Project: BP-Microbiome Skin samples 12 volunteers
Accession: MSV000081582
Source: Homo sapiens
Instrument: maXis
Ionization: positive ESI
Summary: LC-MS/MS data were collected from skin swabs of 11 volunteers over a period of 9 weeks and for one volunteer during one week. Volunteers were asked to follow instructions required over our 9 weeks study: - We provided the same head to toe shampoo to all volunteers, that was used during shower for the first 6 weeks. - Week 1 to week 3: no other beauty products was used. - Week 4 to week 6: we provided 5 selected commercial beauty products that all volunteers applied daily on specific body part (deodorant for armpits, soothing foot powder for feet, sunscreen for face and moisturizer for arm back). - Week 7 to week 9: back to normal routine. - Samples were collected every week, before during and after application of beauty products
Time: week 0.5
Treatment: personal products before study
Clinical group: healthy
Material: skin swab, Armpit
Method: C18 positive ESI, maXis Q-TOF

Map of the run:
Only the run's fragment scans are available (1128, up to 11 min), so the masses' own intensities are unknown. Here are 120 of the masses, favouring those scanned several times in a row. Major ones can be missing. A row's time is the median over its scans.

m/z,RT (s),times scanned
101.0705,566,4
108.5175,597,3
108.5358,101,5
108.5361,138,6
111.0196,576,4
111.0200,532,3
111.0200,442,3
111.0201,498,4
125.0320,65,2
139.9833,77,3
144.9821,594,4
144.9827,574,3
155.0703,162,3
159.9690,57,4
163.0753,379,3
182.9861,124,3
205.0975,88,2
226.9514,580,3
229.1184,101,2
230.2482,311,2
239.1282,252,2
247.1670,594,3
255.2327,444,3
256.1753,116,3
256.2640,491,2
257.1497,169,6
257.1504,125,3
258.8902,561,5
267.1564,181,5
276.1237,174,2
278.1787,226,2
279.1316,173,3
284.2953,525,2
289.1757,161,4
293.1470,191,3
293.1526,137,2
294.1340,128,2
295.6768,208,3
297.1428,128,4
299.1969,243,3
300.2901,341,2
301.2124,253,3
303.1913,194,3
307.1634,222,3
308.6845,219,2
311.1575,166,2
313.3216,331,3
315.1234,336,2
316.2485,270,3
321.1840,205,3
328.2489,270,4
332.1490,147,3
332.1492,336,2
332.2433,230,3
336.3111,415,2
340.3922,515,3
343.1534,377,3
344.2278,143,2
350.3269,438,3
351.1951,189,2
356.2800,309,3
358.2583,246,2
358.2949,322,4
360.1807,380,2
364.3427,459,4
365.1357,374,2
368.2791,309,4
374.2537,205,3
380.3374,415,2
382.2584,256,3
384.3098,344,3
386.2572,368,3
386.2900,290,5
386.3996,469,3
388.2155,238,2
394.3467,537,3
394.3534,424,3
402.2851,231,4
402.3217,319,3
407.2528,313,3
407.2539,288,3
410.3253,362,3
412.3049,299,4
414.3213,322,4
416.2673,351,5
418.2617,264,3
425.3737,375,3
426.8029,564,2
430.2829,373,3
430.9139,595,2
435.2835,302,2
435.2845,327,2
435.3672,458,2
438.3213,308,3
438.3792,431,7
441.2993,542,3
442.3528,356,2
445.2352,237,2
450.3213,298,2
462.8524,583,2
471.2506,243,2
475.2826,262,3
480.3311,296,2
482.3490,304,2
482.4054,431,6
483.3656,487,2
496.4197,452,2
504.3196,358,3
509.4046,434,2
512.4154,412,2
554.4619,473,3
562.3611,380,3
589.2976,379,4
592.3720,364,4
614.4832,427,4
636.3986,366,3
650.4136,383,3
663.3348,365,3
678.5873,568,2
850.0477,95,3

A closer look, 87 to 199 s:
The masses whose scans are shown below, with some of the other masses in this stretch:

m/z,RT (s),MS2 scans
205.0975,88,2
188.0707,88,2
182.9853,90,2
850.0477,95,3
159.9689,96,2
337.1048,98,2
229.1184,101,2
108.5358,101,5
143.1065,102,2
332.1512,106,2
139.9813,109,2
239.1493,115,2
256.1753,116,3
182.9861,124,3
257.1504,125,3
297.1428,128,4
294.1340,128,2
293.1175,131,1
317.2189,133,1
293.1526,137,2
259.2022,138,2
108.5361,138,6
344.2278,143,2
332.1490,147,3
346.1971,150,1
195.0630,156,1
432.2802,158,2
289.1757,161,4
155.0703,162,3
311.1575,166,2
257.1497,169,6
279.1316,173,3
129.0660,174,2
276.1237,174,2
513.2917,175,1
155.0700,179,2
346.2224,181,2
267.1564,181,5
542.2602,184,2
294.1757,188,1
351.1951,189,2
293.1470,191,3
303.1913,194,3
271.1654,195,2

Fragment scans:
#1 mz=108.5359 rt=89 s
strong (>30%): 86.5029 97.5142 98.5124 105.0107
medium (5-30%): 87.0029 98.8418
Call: Likely inorganic or metal-containing ion. This scan alone may not settle the call. (p = 0.74)

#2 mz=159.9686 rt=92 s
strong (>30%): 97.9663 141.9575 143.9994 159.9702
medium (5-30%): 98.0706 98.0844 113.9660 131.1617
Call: Tentative composition C4H2NO4S+. This scan alone may not settle the call.

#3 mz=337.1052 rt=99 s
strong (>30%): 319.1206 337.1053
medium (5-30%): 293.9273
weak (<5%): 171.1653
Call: Tentative composition C18H18NaO5+. This ion alone may not settle the call.

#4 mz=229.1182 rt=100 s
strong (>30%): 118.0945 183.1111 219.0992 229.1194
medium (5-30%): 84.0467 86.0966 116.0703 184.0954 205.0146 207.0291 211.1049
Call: Tentative composition C10H17N2O4+.

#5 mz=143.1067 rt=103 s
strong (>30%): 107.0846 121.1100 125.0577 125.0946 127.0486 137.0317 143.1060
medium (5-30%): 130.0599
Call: Likely formula C8H14O2 ([M+H]+, ion C8H15O2+).

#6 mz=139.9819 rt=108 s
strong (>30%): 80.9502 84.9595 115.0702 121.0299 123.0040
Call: Likely inorganic or metal-containing ion. This scan alone may not settle the call. (p = 0.71)

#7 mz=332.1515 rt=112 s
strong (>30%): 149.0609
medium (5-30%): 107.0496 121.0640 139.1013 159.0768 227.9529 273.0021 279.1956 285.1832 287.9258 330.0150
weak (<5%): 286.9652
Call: Tentative composition C18H22NO5+. (p = 0.55).
Peak assignments: 149.0609 C9H9O2+; 121.0640 C8H9O+; 107.0496 C7H7O+

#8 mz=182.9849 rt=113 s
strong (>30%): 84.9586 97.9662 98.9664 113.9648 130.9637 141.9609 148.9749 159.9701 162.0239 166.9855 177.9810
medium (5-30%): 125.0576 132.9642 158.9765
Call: Likely inorganic or metal-containing ion. This scan alone may not settle the call. (p = 0.77)

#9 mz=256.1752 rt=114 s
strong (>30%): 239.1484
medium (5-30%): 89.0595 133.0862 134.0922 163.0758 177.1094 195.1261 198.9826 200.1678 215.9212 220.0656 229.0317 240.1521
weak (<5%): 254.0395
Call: [M+NH4]+ of C10H22O6, probably pentaethylene glycol, OCCOCCOCCOCCOCCO. This scan alone may not settle the call. (p = 0.82).
Candidates for C10H22O6 [M+NH4]+, with the chance of each: 0.82 pentaethylene glycol, OCCOCCOCCOCCOCCO; 0.18 not listed
Peak assignments: 239.1484 C10H23O6+ (NH3 lost); 133.0862 C6H13O3+; 89.0595 C4H9O2+

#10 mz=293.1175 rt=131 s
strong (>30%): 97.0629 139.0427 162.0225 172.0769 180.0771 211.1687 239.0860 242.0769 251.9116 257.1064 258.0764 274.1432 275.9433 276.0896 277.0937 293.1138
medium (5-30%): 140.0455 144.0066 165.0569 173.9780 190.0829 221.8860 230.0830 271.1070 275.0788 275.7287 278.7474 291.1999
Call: Losses from the precursor: NH3 to 276.0896, 3 H2O to 239.0860. No confident formula. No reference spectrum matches.

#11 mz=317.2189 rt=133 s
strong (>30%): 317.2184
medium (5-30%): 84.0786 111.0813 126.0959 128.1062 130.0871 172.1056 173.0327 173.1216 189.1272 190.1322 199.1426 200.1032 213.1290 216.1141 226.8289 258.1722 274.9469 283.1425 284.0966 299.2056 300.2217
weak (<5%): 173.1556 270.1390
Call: Low-mass fragments fit 130.0871 C6H12NO2+, 111.0813 C7H11O+. No confident formula. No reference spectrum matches.

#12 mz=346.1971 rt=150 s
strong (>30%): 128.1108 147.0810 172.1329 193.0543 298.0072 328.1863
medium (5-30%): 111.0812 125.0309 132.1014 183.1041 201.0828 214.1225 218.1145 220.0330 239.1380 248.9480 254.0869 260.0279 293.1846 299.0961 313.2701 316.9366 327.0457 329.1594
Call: Losses from the precursor: H2O to 328.1863. Low-mass fragments fit 111.0812 C7H11O+. No confident formula. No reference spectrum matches.

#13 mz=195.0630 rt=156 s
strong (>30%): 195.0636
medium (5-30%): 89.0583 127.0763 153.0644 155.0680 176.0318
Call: Likely formula C8H12O4 ([M+Na]+, ion C8H12NaO4+). This ion alone may not settle the call. (p = 0.92).
Peak assignments: 195.0636 precursor; 127.0763 C7H11O2+ (CHNaO2 lost); 89.0583 C4H9O2+

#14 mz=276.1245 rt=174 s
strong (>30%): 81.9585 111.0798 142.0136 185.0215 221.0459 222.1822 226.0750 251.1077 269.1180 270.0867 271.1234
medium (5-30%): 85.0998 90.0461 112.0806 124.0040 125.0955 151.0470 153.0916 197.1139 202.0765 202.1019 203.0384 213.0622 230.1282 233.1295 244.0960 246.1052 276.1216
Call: Low-mass fragments fit 142.0136 C5H4NO4+, 85.0998 C6H13+. No confident formula. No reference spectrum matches.

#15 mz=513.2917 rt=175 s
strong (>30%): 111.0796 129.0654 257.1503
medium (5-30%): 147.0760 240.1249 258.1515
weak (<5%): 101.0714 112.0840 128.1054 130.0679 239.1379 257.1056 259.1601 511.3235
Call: The ion is C24H41N4O8+. (p = 0.94). Likely class: Carboxylic acids and derivatives.
Peak assignments: 257.1503 C12H21N2O4+; 147.0760 C5H11N2O3+; 129.0654 C5H9N2O2+; 111.0796 C7H11O+; 101.0714 C4H9N2O+

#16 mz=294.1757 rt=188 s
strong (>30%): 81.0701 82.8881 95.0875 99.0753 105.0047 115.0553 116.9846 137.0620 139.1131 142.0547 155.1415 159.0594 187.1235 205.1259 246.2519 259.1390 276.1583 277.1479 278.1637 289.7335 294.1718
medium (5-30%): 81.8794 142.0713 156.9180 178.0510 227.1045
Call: Losses from the precursor: NH3 to 277.1479, H2O + NH3 to 259.1390. Low-mass fragments fit 81.0701 C6H9+. No confident formula. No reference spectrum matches.

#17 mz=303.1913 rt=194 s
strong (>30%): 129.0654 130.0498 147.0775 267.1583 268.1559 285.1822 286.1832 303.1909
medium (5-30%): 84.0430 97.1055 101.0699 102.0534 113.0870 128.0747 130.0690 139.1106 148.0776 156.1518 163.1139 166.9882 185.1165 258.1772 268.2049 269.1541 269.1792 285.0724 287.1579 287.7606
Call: Likely formula C14H26N2O5 ([M+H]+, ion C14H27N2O5+). (p = 0.94). Likely class: Carboxylic acids and derivatives.
Peak assignments: 303.1909 precursor; 287.1579 C13H23N2O5+ (CH4 lost); 285.1822 C14H25N2O4+ (H2O lost); 268.1559 C14H22NO4+ (H2O + NH3 lost); 185.1165 C10H17O3+; 147.0775 C5H11N2O3+; 139.1106 C9H15O+; 130.0498 C5H8NO3+; 129.0654 C5H9N2O2+; 102.0534 C4H8NO2+; 101.0699 C4H9N2O+; 84.0430 C4H6NO+

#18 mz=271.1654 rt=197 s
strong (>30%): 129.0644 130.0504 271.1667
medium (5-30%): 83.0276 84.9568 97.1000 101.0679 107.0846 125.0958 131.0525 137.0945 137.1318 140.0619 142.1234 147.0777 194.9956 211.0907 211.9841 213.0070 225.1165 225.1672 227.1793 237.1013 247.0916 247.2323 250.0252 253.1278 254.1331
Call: Likely formula C13H22N2O4 ([M+H]+, ion C13H23N2O4+). (p = 0.93). Likely class: Carboxylic acids and derivatives.
Peak assignments: 271.1667 precursor; 147.0777 C5H11N2O3+; 142.1234 C8H16NO+; 137.1318 C10H17+; 137.0945 C9H13O+; 130.0504 C5H8NO3+; 129.0644 C5H9N2O2+; 125.0958 C8H13O+; 107.0846 C8H11+; 97.1000 C7H13+

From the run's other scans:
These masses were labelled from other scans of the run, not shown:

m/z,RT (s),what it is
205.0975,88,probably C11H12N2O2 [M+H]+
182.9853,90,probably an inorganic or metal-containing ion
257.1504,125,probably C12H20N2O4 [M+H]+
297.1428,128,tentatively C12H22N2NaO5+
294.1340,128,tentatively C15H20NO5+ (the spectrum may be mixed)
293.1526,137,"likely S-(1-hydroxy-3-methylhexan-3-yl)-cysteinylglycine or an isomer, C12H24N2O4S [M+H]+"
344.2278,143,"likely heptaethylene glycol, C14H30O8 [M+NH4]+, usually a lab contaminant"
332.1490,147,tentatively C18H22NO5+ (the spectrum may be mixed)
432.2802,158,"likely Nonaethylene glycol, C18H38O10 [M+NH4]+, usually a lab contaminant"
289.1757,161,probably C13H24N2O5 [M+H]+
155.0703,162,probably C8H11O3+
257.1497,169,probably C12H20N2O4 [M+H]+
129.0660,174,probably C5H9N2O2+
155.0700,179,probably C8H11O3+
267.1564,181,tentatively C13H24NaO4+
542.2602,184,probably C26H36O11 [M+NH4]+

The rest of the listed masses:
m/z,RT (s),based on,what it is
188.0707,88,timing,probably [M+H-NH3]+ of the molecule that gives 205.0975 (C11H12N2O2)
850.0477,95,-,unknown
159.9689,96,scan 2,tentatively C4H2NO4S+
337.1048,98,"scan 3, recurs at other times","tentatively C18H18NaO5+ (perhaps background, or a peak's tail)"
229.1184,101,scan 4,tentatively C10H17N2O4+
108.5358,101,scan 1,probably an inorganic or metal-containing ion
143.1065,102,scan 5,probably C8H14O2 [M+H]+
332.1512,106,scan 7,tentatively C18H22NO5+
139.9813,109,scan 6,probably an inorganic or metal-containing ion
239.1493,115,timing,"probably [M+H]+ of the molecule that gives 256.1753 (likely pentaethylene glycol), usually a lab contaminant"
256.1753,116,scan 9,"likely pentaethylene glycol, C10H22O6 [M+NH4]+, usually a lab contaminant"
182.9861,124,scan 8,probably an inorganic or metal-containing ion
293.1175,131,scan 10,unknown
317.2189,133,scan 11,unknown
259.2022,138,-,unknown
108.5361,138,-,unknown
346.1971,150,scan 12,unknown
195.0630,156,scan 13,probably C8H12O4 [M+Na]+
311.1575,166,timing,probably [M+Na]+ of the molecule that gives 289.1757 (C13H24N2O5)
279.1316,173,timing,probably [M+Na]+ of the molecule that gives 257.1497 (C12H20N2O4)
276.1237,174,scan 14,unknown
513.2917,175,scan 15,C24H41N4O8+
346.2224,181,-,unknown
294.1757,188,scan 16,unknown
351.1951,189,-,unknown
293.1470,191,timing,probably [M+Na]+ of the molecule that gives 271.1654 (C13H22N2O4)
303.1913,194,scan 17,probably C14H26N2O5 [M+H]+
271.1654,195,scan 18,probably C13H22N2O4 [M+H]+

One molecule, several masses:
- At 88 s, 2 masses probably come from one molecule, C11H12N2O2: 205.0975 [M+H]+ and 188.0707 [M+H-NH3]+.
- At 116 s, 2 masses probably come from one molecule, likely pentaethylene glycol (C10H22O6), usually a lab contaminant: 256.1753 [M+NH4]+ and 239.1493 [M+H]+.
- At 161 s, 2 masses probably come from one molecule, C13H24N2O5: 289.1757 [M+H]+ and 311.1575 [M+Na]+.
- At 169 s, 2 masses probably come from one molecule, C12H20N2O4: 257.1497 [M+H]+ and 279.1316 [M+Na]+.
- At 195 s, 2 masses probably come from one molecule, C13H22N2O4: 271.1654 [M+H]+ and 293.1470 [M+Na]+.